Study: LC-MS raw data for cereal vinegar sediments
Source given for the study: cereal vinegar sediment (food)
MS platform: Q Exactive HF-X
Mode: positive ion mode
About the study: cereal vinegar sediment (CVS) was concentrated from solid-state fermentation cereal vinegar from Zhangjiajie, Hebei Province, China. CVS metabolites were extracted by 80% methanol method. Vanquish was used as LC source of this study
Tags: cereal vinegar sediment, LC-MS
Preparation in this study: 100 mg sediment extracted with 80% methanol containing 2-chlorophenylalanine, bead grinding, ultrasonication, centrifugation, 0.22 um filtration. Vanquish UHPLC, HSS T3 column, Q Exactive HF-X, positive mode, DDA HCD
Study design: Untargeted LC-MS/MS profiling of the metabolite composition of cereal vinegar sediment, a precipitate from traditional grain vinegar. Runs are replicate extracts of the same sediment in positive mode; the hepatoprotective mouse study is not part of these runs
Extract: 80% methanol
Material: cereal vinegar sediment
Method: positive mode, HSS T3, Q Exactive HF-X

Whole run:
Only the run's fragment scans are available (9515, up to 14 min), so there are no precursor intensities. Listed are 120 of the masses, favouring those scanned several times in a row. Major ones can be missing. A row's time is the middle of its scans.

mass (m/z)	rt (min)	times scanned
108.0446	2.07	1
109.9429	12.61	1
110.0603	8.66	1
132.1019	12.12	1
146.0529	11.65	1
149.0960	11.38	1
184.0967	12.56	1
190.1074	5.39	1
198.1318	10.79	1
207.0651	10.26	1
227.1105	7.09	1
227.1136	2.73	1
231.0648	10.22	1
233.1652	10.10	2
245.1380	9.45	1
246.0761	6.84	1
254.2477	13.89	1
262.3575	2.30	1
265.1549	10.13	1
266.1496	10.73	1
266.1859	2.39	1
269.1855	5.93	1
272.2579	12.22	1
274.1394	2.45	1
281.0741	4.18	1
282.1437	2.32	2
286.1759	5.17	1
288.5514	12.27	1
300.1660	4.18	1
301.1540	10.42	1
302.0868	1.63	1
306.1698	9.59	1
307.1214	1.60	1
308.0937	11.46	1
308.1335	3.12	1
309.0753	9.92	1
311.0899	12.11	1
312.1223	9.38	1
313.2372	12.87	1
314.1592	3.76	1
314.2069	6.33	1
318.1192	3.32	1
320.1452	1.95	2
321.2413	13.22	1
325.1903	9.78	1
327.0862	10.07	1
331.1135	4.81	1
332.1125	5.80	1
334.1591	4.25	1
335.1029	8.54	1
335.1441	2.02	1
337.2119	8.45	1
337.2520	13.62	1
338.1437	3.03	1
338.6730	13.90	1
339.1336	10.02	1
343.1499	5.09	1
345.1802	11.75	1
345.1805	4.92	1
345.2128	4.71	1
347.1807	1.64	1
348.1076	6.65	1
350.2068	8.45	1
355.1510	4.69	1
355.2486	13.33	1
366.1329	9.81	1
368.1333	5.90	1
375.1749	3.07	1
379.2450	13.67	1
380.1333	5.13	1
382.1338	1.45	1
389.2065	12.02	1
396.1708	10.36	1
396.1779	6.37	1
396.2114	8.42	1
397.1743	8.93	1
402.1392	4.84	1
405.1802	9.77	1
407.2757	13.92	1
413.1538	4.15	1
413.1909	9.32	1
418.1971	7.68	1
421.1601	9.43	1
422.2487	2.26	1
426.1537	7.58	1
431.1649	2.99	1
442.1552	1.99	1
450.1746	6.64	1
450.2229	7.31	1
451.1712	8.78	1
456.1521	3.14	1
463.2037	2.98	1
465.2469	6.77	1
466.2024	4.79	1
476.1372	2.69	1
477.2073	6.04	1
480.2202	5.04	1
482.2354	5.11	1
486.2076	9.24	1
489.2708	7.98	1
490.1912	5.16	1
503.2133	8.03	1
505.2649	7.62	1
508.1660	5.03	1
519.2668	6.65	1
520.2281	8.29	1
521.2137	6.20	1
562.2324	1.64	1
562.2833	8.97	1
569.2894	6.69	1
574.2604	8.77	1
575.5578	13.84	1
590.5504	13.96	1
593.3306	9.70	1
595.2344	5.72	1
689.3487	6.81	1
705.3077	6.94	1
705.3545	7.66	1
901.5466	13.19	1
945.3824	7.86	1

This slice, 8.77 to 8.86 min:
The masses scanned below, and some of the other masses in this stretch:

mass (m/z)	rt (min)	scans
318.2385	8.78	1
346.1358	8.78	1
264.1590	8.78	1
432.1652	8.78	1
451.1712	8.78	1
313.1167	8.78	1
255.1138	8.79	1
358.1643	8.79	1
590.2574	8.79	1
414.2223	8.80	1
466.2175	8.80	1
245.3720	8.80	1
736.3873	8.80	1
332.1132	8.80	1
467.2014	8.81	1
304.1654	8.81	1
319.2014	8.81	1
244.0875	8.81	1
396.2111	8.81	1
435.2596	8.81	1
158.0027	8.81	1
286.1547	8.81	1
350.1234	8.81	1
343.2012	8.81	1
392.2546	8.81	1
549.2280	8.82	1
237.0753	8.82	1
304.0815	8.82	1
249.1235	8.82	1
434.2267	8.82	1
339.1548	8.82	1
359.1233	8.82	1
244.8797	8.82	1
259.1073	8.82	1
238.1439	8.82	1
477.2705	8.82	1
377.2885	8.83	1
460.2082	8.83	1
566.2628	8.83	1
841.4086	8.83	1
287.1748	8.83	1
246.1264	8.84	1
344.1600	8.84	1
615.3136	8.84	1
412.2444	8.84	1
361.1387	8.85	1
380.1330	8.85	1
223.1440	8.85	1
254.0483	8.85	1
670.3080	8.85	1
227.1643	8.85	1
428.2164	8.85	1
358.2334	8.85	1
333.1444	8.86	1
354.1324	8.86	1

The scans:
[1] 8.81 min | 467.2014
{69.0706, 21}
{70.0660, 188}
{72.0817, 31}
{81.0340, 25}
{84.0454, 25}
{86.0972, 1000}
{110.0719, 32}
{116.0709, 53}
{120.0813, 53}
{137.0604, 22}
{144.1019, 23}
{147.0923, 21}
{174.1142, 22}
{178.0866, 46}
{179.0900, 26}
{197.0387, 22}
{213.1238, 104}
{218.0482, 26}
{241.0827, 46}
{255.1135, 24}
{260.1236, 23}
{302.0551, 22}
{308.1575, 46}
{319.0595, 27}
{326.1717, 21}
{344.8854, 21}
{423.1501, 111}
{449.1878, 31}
Low-mass fragments fit 120.0813 C8H10N+, 116.0709 C5H10NO2+, 86.0972 C5H12N+, 70.0660 C4H8N+. Often a marker: 86.0972 (leucine or isoleucine immonium), 70.0660 (proline immonium); isomers are possible. No formula scored well. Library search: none.

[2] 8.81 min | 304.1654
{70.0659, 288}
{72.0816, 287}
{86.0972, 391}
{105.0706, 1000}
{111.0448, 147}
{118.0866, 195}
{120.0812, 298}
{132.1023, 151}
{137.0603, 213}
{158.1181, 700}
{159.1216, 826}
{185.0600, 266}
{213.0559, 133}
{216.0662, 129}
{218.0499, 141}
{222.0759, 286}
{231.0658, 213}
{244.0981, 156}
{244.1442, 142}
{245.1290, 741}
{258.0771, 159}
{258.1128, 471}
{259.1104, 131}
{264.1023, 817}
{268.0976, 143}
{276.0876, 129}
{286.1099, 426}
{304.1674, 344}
Best ion formula, uncertain: C16H22N3O3+. This ion alone may not settle the call. Confidence 0.77.
Peaks: m/z 304.1674 C16H22N3O3+ (precursor); m/z 258.1128 C15H16NO3+ (CH6N2 lost); m/z 245.1290 C14H17N2O2+ (C2H5NO lost); m/z 244.0981 C14H14NO3+ (C2H8N2 lost); m/z 216.0662 C12H10NO3+ (C4H12N2 lost); m/z 185.0600 C12H9O2+; m/z 158.1181 C8H16NO2+; m/z 137.0603 C8H9O2+; m/z 132.1023 C6H14NO2+; m/z 120.0812 C8H10N+; m/z 118.0866 C5H12NO2+; m/z 111.0448 C6H7O2+; m/z 105.0706 C8H9+; m/z 86.0972 C5H12N+; m/z 72.0816 C4H10N+; m/z 70.0659 C4H8N+

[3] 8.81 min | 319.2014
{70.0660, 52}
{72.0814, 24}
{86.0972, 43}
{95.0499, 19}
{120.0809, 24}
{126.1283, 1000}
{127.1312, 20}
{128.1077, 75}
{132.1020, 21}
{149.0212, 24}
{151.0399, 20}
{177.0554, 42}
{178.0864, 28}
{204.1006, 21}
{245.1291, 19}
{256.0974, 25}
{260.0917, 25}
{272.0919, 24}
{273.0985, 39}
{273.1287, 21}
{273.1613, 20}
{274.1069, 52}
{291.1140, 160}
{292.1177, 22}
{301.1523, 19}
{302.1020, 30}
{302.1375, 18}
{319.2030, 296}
Likely formula C18H26N2O3 ([M+H]+, ion C18H27N2O3+). Confidence 0.92.
Peaks: m/z 319.2030 C18H27N2O3+ (precursor); m/z 177.0554 C10H9O3+; m/z 128.1077 C7H14NO+; m/z 126.1283 C8H16N+; m/z 86.0972 C5H12N+; m/z 70.0660 C4H8N+

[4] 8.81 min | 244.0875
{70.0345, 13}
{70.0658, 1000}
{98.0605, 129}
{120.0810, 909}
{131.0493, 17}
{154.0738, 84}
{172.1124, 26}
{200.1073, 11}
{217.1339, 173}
No formula scored well. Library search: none.

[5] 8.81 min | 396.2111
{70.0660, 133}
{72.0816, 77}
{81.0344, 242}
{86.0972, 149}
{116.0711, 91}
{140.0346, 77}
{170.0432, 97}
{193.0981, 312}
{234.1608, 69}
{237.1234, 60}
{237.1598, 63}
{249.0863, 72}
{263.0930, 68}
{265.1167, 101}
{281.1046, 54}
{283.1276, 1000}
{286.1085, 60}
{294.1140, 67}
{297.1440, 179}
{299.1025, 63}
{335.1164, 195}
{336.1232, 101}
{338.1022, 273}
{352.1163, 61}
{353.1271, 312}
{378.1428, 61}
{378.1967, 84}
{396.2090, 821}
Low-mass fragments fit 140.0346 C6H6NO3+, 116.0711 C5H10NO2+, 86.0972 C5H12N+, 81.0344 C5H5O+, 72.0816 C4H10N+, 70.0660 C4H8N+. No formula scored well. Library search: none.

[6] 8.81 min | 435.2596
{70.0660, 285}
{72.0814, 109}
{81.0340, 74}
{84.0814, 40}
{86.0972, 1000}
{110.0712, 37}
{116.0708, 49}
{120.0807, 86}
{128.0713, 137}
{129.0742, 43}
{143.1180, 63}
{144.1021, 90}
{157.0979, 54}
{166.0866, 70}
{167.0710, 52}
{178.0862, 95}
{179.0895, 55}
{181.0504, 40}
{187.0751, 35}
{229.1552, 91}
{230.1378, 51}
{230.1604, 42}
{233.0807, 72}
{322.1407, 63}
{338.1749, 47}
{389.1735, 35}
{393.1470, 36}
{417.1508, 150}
Best ion formula, uncertain: C22H35N4O5+. This spectrum alone may not be enough to confirm it. Confidence 0.65.
Peaks: m/z 322.1407 C15H20N3O5+; m/z 229.1552 C11H21N2O3+; m/z 181.0504 C9H9O4+; m/z 178.0862 C10H12NO2+; m/z 167.0710 C9H11O3+; m/z 166.0866 C9H12NO2+; m/z 157.0979 C7H13N2O2+; m/z 144.1021 C7H14NO2+; m/z 143.1180 C7H15N2O+; m/z 128.0713 C6H10NO2+; m/z 120.0807 C8H10N+; m/z 116.0708 C5H10NO2+; m/z 86.0972 C5H12N+; m/z 84.0814 C5H10N+; m/z 81.0340 C5H5O+; m/z 72.0814 C4H10N+; m/z 70.0660 C4H8N+

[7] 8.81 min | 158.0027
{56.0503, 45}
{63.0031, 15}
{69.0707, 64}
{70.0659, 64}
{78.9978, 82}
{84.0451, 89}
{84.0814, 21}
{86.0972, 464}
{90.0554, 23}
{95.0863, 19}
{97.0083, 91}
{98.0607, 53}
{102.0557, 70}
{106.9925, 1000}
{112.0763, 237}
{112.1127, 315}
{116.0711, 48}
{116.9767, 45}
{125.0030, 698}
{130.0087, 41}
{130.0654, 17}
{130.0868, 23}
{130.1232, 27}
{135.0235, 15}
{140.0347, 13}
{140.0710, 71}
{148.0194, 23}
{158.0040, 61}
No formula scored well. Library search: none.

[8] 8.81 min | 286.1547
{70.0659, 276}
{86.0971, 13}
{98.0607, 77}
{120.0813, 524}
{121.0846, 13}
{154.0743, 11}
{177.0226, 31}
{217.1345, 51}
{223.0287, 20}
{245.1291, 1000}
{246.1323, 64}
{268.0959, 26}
Best ion formula, uncertain: C16H20N3O2+. Confidence 0.79.
Peaks: m/z 245.1291 C14H17N2O2+ (C2H3N lost); m/z 217.1345 C13H17N2O+ (C3H3NO lost); m/z 120.0813 C8H10N+; m/z 98.0607 C5H8NO+; m/z 70.0659 C4H8N+

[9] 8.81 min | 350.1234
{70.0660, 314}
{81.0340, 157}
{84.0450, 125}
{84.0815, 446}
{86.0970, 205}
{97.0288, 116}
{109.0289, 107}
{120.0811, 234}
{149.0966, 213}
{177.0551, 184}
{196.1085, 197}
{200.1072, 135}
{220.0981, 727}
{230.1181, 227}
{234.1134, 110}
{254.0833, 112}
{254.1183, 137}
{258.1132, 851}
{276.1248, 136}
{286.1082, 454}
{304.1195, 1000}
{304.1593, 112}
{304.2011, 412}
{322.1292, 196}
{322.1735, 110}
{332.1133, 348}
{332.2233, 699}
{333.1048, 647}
The ion is C17H20NO7+. Confidence 1.00.
Peaks: m/z 332.1133 C17H18NO6+ (H2O lost); m/z 322.1292 C16H20NO6+ (CO lost); m/z 304.1195 C16H18NO5+ (CH2O2 lost); m/z 286.1082 C16H16NO4+ (CH2O2 + H2O lost); m/z 276.1248 C15H18NO4+ (C2H2O3 lost); m/z 258.1132 C15H16NO3+ (C2H4O4 lost); m/z 254.1183 C16H16NO2+ (CH4O5 lost); m/z 254.0833 C15H12NO3+; m/z 234.1134 C13H16NO3+; m/z 230.1181 C14H16NO2+; m/z 220.0981 C12H14NO3+; m/z 200.1072 C13H14NO+; m/z 177.0551 C10H9O3+; m/z 149.0966 C10H13O+; m/z 120.0811 C8H10N+; m/z 109.0289 C6H5O2+; m/z 97.0288 C5H5O2+; m/z 86.0970 C5H12N+; m/z 84.0815 C5H10N+; m/z 84.0450 C4H6NO+; m/z 81.0340 C5H5O+; m/z 70.0660 C4H8N+

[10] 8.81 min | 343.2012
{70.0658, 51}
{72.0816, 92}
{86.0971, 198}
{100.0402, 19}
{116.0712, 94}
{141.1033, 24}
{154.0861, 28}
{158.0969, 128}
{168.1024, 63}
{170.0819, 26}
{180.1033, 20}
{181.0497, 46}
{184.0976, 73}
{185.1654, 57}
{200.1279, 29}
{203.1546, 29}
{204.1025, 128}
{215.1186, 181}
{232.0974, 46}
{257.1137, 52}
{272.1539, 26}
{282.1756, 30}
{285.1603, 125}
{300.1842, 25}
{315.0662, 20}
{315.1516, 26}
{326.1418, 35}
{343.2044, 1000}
Tentative formulas, best first: C20H27N2O3+, score 0.63. The first would be C20H26N2O3 as [M+H]+. Assuming C20H27N2O3+: fragment formulas: 285.1603 C17H21N2O2+, 232.0974 C13H14NO3+, 215.1186 C13H15N2O+, 204.1025 C12H14NO2+, 203.1546 C13H19N2+, 185.1654 C10H21N2O+, 184.0976 C9H14NO3+, 180.1033 C10H14NO2+, 170.0819 C8H12NO3+, 168.1024 C9H14NO2+, 158.0969 C11H12N+, 154.0861 C8H12NO2+, 141.1033 C7H13N2O+, 116.0712 C5H10NO2+, 100.0402 C4H6NO2+, 86.0971 C5H12N+, 72.0816 C4H10N+, 70.0658 C4H8N+. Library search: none.

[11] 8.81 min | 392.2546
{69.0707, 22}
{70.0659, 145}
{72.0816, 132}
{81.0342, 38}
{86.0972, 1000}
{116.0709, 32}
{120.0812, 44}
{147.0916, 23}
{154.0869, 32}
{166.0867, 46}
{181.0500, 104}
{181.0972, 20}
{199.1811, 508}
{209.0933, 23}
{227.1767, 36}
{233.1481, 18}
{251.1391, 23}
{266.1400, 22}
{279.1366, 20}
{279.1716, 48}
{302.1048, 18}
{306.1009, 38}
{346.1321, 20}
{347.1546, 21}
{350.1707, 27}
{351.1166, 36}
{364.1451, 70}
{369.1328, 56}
Tentatively Leu-Leu-Phe, CC(C)CC(N)C(=O)NC(CC(C)C)C(=O)NC(Cc1ccccc1)C(=O)O or a related isomer (C21H33N3O4, [M+H]+). Confidence 0.52.
Possible structures for C21H33N3O4 [M+H]+ (probability): Leu-Leu-Phe, CC(C)CC(N)C(=O)NC(CC(C)C)C(=O)NC(Cc1ccccc1)C(=O)O: 0.12; Ile-Leu-Phe, CCC(C)C(N)C(=O)NC(CC(C)C)C(=O)NC(Cc1ccccc1)C(=O)O: 0.05; Leu-Ile-Phe, CCC(C)C(NC(=O)C(N)CC(C)C)C(=O)NC(Cc1ccccc1)C(=O)O: 0.05; Ile-Ile-Phe, CCC(C)C(N)C(=O)NC(C(=O)NC(Cc1ccccc1)C(=O)O)C(C)CC: 0.04; something else: 0.74
Peaks: m/z 279.1716 C15H23N2O3+; m/z 199.1811 C11H23N2O+; m/z 181.0500 C9H9O4+; m/z 166.0867 C9H12NO2+; m/z 120.0812 C8H10N+; m/z 86.0972 C5H12N+; m/z 72.0816 C4H10N+; m/z 70.0659 C4H8N+

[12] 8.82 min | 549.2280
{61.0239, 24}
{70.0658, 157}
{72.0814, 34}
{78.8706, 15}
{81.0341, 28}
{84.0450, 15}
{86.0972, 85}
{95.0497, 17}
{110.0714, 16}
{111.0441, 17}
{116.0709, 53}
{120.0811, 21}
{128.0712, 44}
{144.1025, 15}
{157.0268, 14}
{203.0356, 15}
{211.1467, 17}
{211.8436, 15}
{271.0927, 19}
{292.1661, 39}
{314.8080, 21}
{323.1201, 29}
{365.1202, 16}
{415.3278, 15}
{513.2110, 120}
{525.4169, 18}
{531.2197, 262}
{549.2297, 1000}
Neutral losses: H2O to 531.2197, 2 H2O to 513.2110. Low-mass fragments fit 144.1025 C7H14NO2+, 128.0712 C6H10NO2+, 120.0811 C8H10N+, 116.0709 C5H10NO2+, 110.0714 C5H8N3+, 95.0497 C6H7O+, 86.0972 C5H12N+, 84.0450 C4H6NO+, 81.0341 C5H5O+, 72.0814 C4H10N+, 70.0658 C4H8N+. Often a marker: 86.0972 (leucine or isoleucine immonium), 70.0658 (proline immonium); isomers are possible. Tentative formulas, best first: C19H38KN6O10+, score 0.11. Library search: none.

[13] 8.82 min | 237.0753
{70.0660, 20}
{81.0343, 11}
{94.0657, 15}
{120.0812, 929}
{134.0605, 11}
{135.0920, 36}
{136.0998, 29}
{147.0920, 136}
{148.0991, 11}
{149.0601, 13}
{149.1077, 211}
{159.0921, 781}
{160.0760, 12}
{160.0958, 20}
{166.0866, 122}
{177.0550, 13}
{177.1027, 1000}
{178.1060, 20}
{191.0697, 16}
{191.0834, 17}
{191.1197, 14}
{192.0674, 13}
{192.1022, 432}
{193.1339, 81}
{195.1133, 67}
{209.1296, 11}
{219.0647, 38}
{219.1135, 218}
No formula scored well. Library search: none.

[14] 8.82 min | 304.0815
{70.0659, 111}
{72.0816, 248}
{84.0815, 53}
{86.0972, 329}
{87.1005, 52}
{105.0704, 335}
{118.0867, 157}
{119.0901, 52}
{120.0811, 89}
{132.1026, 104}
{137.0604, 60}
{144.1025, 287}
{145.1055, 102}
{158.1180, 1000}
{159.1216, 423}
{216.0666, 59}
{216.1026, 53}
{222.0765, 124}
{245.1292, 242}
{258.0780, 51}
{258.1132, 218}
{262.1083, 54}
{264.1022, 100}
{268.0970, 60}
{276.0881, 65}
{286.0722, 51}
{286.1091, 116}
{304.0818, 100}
Best ion formula, uncertain: C15H14NO6+. This spectrum alone may not be enough to confirm it.

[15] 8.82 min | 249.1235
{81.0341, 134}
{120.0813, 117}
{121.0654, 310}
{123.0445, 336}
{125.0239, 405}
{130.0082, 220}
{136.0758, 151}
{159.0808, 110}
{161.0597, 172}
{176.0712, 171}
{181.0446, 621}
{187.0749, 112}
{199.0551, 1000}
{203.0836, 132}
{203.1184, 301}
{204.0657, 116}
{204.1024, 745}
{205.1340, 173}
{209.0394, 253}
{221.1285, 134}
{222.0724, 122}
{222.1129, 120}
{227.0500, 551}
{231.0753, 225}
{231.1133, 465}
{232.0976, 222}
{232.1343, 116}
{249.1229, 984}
Neutral losses: NH3 to 232.0976, H2O to 231.1133, CH3NO to 204.1024, CH2O2 to 203.1184. Low-mass fragments fit 125.0239 C6H5O3+, 123.0445 C7H7O2+, 121.0654 C8H9O+, 120.0813 C8H10N+, 81.0341 C5H5O+. No formula scored well. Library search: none.

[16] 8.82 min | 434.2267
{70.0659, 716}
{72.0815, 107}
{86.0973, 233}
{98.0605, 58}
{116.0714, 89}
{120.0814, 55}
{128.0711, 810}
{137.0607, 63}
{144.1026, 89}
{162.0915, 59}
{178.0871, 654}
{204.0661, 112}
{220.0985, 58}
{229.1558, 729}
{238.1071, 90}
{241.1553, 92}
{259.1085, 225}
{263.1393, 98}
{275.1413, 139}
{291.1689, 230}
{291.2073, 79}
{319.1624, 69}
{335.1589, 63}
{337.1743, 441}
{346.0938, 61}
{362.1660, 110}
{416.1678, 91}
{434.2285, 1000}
Likely formula C22H31N3O6 ([M+H]+, ion C22H32N3O6+). Confidence 0.98.
Peaks: m/z 434.2285 C22H32N3O6+ (precursor); m/z 291.2073 C17H27N2O2+; m/z 275.1413 C15H19N2O3+; m/z 263.1393 C14H19N2O3+; m/z 259.1085 C14H15N2O3+; m/z 241.1553 C12H21N2O3+; m/z 229.1558 C11H21N2O3+; m/z 220.0985 C12H14NO3+; m/z 204.0661 C11H10NO3+; m/z 178.0871 C10H12NO2+; m/z 162.0915 C10H12NO+; m/z 144.1026 C7H14NO2+; m/z 137.0607 C8H9O2+; m/z 128.0711 C6H10NO2+; m/z 120.0814 C8H10N+; m/z 116.0714 C5H10NO2+; m/z 98.0605 C5H8NO+; m/z 86.0973 C5H12N+; m/z 72.0815 C4H10N+; m/z 70.0659 C4H8N+

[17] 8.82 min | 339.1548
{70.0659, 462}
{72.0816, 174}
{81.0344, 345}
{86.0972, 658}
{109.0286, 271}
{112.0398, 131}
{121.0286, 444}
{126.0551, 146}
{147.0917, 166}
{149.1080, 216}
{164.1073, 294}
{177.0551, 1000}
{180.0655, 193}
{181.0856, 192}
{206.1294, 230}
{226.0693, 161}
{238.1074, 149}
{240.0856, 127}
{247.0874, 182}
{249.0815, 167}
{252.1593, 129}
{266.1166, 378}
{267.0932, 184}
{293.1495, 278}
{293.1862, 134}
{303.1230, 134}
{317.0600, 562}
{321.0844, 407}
Best ion formula, uncertain: C16H23N2O6+. Confidence 0.81.
Peaks: m/z 266.1166 C14H18O5+•; m/z 180.0655 C9H10NO3+; m/z 177.0551 C10H9O3+; m/z 164.1073 C10H14NO+; m/z 149.1080 C9H13N2+; m/z 147.0917 C9H11N2+; m/z 126.0551 C6H8NO2+; m/z 121.0286 C7H5O2+; m/z 112.0398 C5H6NO2+; m/z 109.0286 C6H5O2+; m/z 86.0972 C5H12N+; m/z 81.0344 C5H5O+; m/z 72.0816 C4H10N+; m/z 70.0659 C4H8N+

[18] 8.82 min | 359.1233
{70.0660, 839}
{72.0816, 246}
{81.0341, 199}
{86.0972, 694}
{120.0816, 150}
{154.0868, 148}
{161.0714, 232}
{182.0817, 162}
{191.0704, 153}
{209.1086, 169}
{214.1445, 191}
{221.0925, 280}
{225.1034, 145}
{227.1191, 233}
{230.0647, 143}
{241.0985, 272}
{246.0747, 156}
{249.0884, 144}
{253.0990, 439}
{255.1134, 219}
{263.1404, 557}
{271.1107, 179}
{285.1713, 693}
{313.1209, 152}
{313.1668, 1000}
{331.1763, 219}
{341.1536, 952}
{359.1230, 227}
Low-mass fragments fit 154.0868 C8H12NO2+, 120.0816 C8H10N+, 86.0972 C5H12N+, 81.0341 C5H5O+, 72.0816 C4H10N+, 70.0660 C4H8N+. Often a marker: 120.0816 (phenylalanine immonium), 86.0972 (leucine or isoleucine immonium), 70.0660 (proline immonium); isomers are possible. No formula scored well. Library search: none.

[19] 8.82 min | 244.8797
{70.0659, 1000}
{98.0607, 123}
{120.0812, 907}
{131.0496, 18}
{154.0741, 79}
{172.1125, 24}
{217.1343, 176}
No formula scored well. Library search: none.

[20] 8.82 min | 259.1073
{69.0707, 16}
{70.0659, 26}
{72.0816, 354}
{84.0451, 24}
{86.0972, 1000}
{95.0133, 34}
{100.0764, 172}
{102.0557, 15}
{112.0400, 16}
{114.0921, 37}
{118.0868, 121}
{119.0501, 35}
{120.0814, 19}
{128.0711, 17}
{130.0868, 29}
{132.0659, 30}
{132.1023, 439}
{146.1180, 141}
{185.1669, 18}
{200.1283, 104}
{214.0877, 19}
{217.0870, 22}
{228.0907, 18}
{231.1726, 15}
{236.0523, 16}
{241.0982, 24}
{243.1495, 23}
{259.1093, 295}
The ion is best explained as C14H15N2O3+.
Peaks: m/z 259.1093 C14H15N2O3+ (precursor); m/z 100.0764 C5H10NO+; m/z 72.0816 C4H10N+

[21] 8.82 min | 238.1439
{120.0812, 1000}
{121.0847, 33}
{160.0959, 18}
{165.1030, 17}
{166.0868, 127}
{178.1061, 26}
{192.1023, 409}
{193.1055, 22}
Likely formula C13H19NO3 ([M+H]+, ion C13H20NO3+). Confidence 0.99.
Peaks: m/z 192.1023 C11H14NO2+ (C2H6O lost); m/z 166.0868 C9H12NO2+ (C4H8O lost); m/z 120.0812 C8H10N+

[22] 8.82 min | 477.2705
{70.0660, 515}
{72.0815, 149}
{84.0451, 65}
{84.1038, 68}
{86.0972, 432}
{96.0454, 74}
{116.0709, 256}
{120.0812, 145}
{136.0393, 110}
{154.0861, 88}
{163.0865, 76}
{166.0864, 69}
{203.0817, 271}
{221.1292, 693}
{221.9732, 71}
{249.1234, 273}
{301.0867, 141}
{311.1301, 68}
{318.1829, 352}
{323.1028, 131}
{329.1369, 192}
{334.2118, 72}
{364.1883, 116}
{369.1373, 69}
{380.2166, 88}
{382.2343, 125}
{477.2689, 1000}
Low-mass fragments fit 120.0812 C8H10N+, 116.0709 C5H10NO2+, 96.0454 C5H6NO+, 86.0972 C5H12N+, 84.0451 C4H6NO+, 72.0815 C4H10N+, 70.0660 C4H8N+. Often a marker: 120.0812 (phenylalanine immonium), 86.0972 (leucine or isoleucine immonium), 70.0660 (proline immonium); isomers are possible. No formula scored well. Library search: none.

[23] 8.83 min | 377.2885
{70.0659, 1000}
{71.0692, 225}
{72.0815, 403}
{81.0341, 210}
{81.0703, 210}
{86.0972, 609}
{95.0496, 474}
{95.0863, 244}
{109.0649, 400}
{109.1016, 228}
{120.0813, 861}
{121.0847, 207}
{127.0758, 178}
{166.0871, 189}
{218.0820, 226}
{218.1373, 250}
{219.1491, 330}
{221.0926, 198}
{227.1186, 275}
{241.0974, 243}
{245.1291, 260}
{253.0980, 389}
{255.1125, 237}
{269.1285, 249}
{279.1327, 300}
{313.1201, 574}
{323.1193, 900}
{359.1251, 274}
Low-mass fragments fit 166.0871 C9H12NO2+, 127.0758 C7H11O2+, 120.0813 C8H10N+, 109.1016 C8H13+, 109.0649 C7H9O+, 95.0863 C7H11+, 95.0496 C6H7O+, 86.0972 C5H12N+, 81.0703 C6H9+, 81.0341 C5H5O+, 72.0815 C4H10N+, 70.0659 C4H8N+. Often a marker: 120.0813 (phenylalanine immonium), 86.0972 (leucine or isoleucine immonium), 70.0659 (proline immonium); isomers are possible. No formula scored well. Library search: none.

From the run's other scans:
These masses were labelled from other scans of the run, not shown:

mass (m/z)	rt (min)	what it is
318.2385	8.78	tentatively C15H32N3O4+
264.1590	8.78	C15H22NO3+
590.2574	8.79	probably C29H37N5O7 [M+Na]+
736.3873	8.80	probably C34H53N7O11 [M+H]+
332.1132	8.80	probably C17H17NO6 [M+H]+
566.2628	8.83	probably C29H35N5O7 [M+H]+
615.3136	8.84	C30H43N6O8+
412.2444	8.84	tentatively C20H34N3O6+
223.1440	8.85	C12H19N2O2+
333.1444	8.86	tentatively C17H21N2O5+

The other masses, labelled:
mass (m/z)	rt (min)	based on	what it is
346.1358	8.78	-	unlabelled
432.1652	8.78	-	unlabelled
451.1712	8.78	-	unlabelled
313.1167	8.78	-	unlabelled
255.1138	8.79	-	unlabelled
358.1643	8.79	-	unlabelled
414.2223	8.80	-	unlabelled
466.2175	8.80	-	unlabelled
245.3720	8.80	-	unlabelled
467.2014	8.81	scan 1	unlabelled
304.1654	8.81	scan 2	tentatively C16H22N3O3+
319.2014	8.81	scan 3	probably C18H26N2O3 [M+H]+
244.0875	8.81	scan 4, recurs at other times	unlabelled (perhaps background, or a peak's tail)
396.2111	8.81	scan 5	unlabelled
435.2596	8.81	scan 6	tentatively C22H35N4O5+
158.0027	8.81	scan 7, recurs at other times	unlabelled (perhaps background, or a peak's tail)
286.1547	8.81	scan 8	tentatively C16H20N3O2+
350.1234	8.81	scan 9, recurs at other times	C17H20NO7+ (perhaps background, or a peak's tail)
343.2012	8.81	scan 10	unlabelled
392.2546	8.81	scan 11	tentatively Leu-Leu-Phe or an isomer, C21H33N3O4 [M+H]+
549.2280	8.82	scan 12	unlabelled
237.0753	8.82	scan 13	unlabelled
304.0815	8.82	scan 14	tentatively C15H14NO6+
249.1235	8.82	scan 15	unlabelled
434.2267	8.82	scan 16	probably C22H31N3O6 [M+H]+
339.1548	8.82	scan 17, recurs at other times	tentatively C16H23N2O6+ (perhaps background, or a peak's tail)
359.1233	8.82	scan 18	unlabelled
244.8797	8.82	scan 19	unlabelled
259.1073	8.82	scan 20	C14H15N2O3+
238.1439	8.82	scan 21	probably C13H19NO3 [M+H]+
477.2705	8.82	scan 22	unlabelled
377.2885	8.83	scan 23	unlabelled
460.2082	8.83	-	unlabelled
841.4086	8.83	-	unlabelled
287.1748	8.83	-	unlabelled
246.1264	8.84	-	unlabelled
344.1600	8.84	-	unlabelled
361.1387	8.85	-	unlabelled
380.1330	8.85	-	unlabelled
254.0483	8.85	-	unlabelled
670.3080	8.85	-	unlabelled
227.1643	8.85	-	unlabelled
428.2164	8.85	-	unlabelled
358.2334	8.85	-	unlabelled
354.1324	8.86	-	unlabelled